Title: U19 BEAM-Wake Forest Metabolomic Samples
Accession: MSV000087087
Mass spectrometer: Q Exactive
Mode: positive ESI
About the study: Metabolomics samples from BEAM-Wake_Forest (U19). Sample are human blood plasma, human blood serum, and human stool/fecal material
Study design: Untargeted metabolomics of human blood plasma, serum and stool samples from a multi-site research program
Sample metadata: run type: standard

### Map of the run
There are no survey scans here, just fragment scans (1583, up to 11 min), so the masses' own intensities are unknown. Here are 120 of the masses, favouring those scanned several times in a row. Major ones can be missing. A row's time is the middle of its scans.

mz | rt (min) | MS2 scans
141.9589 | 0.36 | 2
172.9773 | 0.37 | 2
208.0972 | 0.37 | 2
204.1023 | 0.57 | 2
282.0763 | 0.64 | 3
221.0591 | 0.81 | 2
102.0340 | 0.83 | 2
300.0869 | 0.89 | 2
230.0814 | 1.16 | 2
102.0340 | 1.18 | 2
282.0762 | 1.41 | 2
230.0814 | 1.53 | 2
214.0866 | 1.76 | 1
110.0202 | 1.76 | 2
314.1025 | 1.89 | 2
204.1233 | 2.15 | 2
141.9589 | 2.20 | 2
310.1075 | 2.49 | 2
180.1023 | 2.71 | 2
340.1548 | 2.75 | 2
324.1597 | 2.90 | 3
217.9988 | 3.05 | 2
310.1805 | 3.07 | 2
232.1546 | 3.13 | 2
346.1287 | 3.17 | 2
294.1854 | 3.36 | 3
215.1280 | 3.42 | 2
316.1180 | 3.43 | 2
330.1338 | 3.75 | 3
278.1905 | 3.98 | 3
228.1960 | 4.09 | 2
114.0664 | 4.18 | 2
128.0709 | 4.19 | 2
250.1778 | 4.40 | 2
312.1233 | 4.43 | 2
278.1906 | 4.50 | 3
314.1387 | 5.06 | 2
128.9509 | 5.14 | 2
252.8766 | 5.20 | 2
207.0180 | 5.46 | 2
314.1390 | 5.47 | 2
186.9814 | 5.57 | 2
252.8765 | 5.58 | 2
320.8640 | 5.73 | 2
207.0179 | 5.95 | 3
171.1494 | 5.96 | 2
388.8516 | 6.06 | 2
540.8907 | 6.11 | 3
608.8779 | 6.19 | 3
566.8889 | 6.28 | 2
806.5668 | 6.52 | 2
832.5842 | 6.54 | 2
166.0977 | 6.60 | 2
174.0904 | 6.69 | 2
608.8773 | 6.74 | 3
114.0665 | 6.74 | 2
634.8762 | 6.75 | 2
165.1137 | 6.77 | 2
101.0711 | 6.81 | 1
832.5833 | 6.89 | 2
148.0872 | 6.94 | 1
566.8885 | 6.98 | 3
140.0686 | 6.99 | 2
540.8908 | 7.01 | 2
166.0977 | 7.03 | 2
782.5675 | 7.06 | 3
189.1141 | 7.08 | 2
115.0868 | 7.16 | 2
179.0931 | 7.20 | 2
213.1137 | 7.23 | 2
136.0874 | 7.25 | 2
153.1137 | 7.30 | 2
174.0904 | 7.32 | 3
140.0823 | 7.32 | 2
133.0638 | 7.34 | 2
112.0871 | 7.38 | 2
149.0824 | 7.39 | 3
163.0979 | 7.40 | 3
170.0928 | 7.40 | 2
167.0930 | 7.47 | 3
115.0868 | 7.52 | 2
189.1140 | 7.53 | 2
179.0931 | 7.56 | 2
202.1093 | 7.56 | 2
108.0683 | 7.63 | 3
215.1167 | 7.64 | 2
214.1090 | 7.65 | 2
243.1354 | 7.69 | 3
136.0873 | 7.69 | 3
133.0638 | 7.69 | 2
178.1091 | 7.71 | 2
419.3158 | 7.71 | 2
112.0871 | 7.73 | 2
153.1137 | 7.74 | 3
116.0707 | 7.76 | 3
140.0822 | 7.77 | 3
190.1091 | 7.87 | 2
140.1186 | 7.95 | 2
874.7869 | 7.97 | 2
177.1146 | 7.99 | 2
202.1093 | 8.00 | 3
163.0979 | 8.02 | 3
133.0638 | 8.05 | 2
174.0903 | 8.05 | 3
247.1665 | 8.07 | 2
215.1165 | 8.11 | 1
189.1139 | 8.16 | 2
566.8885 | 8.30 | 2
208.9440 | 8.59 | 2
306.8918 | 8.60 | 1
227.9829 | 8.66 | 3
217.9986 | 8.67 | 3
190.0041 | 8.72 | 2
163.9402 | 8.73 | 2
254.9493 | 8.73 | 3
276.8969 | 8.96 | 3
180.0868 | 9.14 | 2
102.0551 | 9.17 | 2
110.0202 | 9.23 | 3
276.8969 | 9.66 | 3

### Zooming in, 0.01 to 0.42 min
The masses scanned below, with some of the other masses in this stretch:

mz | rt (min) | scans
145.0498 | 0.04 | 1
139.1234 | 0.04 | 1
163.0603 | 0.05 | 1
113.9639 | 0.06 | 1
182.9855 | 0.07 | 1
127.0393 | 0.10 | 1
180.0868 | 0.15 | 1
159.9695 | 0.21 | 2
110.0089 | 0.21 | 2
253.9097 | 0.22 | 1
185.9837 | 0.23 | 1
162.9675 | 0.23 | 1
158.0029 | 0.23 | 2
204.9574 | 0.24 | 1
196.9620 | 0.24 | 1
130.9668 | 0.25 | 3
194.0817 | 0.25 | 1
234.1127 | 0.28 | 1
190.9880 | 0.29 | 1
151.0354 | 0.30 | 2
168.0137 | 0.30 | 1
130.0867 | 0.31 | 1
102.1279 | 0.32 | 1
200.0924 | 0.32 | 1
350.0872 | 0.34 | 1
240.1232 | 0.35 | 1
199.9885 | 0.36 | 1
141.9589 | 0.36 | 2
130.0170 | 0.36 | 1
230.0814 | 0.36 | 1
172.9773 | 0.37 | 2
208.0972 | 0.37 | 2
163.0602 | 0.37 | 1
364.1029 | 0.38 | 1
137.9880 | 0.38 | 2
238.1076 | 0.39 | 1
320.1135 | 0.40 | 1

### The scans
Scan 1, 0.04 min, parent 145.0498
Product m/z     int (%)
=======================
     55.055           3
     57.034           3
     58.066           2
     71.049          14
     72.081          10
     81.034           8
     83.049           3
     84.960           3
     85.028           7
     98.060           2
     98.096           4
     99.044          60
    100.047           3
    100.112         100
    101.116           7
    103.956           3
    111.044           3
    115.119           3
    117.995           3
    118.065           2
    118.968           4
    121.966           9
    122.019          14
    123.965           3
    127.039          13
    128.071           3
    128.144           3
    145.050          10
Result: The ion is C6H9O4+. Much of the strong signal is not assigned to this ion.

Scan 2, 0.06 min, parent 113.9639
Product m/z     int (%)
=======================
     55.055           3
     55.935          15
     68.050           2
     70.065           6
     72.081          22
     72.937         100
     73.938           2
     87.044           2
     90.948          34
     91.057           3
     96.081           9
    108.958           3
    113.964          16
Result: Reads as iron adduct ion (FeC2H4NO+). Estimated probability 0.97.

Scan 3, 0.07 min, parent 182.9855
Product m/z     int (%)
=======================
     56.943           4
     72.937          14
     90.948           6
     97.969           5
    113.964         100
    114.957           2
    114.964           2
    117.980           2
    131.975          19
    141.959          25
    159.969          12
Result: Likely inorganic or metal-containing ion. Estimated probability 0.80.

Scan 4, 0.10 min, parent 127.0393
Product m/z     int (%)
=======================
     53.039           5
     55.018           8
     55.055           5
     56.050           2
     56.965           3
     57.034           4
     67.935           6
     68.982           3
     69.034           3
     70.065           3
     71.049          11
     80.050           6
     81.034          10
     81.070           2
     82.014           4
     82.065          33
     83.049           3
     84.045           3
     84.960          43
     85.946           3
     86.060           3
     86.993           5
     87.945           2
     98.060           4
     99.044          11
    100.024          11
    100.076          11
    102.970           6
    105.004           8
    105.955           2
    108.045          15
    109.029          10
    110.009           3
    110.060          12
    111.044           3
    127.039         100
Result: Best ion formula, uncertain: C6H7O3+. A better scan would help confirm this.

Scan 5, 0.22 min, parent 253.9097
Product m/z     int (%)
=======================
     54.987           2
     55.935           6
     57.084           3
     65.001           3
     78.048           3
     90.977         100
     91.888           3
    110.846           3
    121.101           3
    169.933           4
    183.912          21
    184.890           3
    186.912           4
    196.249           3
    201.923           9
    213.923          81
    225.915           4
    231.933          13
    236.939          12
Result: Likely inorganic or metal-containing ion. Estimated probability 0.80.

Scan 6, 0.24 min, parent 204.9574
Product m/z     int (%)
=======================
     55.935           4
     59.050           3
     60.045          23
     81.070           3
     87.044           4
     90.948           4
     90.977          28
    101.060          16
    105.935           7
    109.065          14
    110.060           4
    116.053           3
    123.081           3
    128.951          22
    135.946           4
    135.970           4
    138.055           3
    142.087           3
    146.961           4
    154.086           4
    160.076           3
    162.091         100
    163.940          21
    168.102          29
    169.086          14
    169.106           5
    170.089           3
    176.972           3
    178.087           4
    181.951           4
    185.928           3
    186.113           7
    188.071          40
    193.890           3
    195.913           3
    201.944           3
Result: Formula: undetermined. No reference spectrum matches.

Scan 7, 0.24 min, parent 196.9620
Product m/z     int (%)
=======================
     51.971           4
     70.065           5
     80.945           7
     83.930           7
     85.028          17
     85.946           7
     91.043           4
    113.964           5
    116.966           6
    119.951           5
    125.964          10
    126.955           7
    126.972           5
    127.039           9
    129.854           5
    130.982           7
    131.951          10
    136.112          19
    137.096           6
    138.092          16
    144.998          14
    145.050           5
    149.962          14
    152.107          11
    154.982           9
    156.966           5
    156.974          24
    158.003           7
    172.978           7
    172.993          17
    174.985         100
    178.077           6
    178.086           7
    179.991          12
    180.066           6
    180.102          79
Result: Formula: undetermined. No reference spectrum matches.

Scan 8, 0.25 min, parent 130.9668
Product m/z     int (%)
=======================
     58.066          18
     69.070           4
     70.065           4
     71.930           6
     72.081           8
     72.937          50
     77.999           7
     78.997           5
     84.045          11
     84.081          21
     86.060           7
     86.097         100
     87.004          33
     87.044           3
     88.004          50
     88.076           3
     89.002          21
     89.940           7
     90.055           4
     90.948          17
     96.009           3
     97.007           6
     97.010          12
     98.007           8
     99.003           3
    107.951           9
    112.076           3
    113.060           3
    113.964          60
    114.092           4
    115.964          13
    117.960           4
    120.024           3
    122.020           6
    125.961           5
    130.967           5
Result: Reads as iron adduct ion (FeC2H5NO2+). A better scan would help confirm this. Estimated probability 0.95.

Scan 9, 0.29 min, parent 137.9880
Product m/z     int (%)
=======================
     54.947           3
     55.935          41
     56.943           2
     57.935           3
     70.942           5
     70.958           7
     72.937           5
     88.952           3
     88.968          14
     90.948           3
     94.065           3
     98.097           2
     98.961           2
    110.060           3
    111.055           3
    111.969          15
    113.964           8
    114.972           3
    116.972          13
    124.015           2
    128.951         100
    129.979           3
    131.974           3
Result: Likely inorganic or metal-containing ion. Estimated probability 0.80.

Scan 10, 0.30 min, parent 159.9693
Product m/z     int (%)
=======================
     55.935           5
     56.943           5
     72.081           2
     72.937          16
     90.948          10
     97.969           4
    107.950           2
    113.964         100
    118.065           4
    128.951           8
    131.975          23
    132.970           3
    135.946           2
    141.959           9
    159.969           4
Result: Likely inorganic or metal-containing ion. Estimated probability 0.80.

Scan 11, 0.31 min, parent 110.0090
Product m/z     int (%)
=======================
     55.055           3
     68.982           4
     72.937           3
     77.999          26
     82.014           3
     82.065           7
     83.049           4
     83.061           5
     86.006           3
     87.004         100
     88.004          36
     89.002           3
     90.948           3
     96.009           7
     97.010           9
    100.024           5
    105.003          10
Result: Reads as magnesium adduct ion (MgC3H4NO2+). A better scan would help confirm this. Estimated probability 0.92.

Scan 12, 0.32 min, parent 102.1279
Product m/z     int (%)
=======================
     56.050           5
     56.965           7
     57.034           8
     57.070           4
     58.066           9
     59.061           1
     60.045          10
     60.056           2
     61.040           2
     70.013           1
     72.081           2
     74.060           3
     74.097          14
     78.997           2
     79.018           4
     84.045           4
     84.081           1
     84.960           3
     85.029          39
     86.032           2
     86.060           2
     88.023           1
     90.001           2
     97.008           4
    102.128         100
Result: Ion C6H16N+, likely [M+H]+ of C6H15N; structure open.

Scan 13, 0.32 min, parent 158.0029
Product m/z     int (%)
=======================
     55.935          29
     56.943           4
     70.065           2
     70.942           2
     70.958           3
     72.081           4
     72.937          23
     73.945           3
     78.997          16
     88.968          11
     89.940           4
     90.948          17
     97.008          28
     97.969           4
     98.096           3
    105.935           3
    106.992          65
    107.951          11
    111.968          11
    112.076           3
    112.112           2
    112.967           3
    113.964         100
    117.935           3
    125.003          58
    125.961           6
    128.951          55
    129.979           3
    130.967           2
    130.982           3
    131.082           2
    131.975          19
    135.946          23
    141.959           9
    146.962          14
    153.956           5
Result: Likely inorganic or metal-containing ion. Estimated probability 0.80.

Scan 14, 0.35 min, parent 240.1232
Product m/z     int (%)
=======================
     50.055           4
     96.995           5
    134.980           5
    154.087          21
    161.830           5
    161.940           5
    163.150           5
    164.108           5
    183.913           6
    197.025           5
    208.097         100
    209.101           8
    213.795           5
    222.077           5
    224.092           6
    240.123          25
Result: The ion is C12H18NO4+. Another ion of the same compound would help confirm this. Estimated probability 0.94.
Annotated peaks:
  m/z 154.087 C8H12NO2+ (C4H6O2 lost)
  m/z 164.108 C10H14NO+ (C2H4O3 lost)
  m/z 208.097 C11H14NO3+ (CH4O lost)
  m/z 224.092 C11H14NO4+ (CH4 lost)
  m/z 240.123 precursor

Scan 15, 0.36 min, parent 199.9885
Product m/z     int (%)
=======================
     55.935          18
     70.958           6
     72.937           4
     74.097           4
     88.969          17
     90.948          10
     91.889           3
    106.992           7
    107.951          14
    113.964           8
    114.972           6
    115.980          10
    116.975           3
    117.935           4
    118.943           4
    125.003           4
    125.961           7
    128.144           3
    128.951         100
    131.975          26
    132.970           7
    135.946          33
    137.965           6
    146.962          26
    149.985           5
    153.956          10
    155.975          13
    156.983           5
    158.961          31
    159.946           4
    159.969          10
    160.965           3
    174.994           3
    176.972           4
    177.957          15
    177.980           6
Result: Likely inorganic or metal-containing ion. Estimated probability 0.80.

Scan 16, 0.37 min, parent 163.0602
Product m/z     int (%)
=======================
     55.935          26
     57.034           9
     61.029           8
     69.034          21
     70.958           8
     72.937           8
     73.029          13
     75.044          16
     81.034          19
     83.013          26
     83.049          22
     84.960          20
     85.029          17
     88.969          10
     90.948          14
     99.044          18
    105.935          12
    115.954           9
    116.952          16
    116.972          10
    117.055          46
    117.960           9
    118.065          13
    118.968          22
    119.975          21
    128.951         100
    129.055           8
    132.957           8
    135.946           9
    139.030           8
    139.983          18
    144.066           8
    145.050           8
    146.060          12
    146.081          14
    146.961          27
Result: Best ion formula, uncertain: C6H11O5+. Much of the strong signal is not assigned to this ion.

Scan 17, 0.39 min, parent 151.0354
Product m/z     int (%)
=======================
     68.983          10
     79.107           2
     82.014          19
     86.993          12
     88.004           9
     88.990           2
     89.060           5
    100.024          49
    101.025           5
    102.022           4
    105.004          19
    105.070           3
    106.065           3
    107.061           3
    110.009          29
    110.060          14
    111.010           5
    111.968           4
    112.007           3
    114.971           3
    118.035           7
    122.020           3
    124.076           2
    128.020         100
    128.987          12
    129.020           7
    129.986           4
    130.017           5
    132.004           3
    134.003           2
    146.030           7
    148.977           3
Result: Reads as magnesium adduct ion (MgC5H7N2O2+). Estimated probability 0.79.

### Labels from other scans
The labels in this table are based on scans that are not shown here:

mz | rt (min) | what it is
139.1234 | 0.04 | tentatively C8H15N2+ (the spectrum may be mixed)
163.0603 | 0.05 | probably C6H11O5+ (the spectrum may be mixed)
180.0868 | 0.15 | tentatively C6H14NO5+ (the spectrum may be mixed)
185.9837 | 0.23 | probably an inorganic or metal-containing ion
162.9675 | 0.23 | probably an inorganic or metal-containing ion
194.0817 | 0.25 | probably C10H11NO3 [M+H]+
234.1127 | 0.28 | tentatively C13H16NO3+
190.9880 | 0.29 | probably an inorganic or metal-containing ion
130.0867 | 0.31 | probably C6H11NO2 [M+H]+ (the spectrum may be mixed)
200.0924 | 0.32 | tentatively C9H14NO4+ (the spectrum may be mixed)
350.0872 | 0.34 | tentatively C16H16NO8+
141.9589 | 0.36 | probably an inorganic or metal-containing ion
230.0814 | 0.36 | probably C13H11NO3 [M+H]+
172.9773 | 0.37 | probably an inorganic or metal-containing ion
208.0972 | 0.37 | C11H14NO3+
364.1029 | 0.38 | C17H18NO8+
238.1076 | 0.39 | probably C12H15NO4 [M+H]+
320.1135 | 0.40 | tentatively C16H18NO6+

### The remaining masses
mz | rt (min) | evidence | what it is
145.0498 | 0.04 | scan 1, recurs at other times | probably C6H9O4+ (the spectrum may be mixed) (perhaps background, or a peak's tail)
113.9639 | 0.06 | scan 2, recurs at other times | probably an iron adduct ion (perhaps background, or a peak's tail)
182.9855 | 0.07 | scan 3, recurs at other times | probably an inorganic or metal-containing ion (perhaps background, or a peak's tail)
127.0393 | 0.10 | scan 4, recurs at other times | tentatively C6H7O3+ (perhaps background, or a peak's tail)
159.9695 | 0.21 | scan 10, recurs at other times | probably an inorganic or metal-containing ion (perhaps background, or a peak's tail)
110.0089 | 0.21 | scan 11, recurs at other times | probably a magnesium adduct ion (perhaps background, or a peak's tail)
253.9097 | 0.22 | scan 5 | probably an inorganic or metal-containing ion
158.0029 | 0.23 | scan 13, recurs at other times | probably an inorganic or metal-containing ion (perhaps background, or a peak's tail)
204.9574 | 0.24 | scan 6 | no label
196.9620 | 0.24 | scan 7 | no label
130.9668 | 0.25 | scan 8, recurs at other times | probably an iron adduct ion (perhaps background, or a peak's tail)
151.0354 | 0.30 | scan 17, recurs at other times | probably a magnesium adduct ion (perhaps background, or a peak's tail)
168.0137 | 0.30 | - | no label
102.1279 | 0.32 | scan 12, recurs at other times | probably C6H15N [M+H]+ (perhaps background, or a peak's tail)
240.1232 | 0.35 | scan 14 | probably C12H18NO4+
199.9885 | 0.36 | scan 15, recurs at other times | probably an inorganic or metal-containing ion (perhaps background, or a peak's tail)
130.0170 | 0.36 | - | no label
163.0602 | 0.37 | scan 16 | tentatively C6H11O5+ (the spectrum may be mixed)
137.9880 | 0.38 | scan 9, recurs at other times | probably an inorganic or metal-containing ion (perhaps background, or a peak's tail)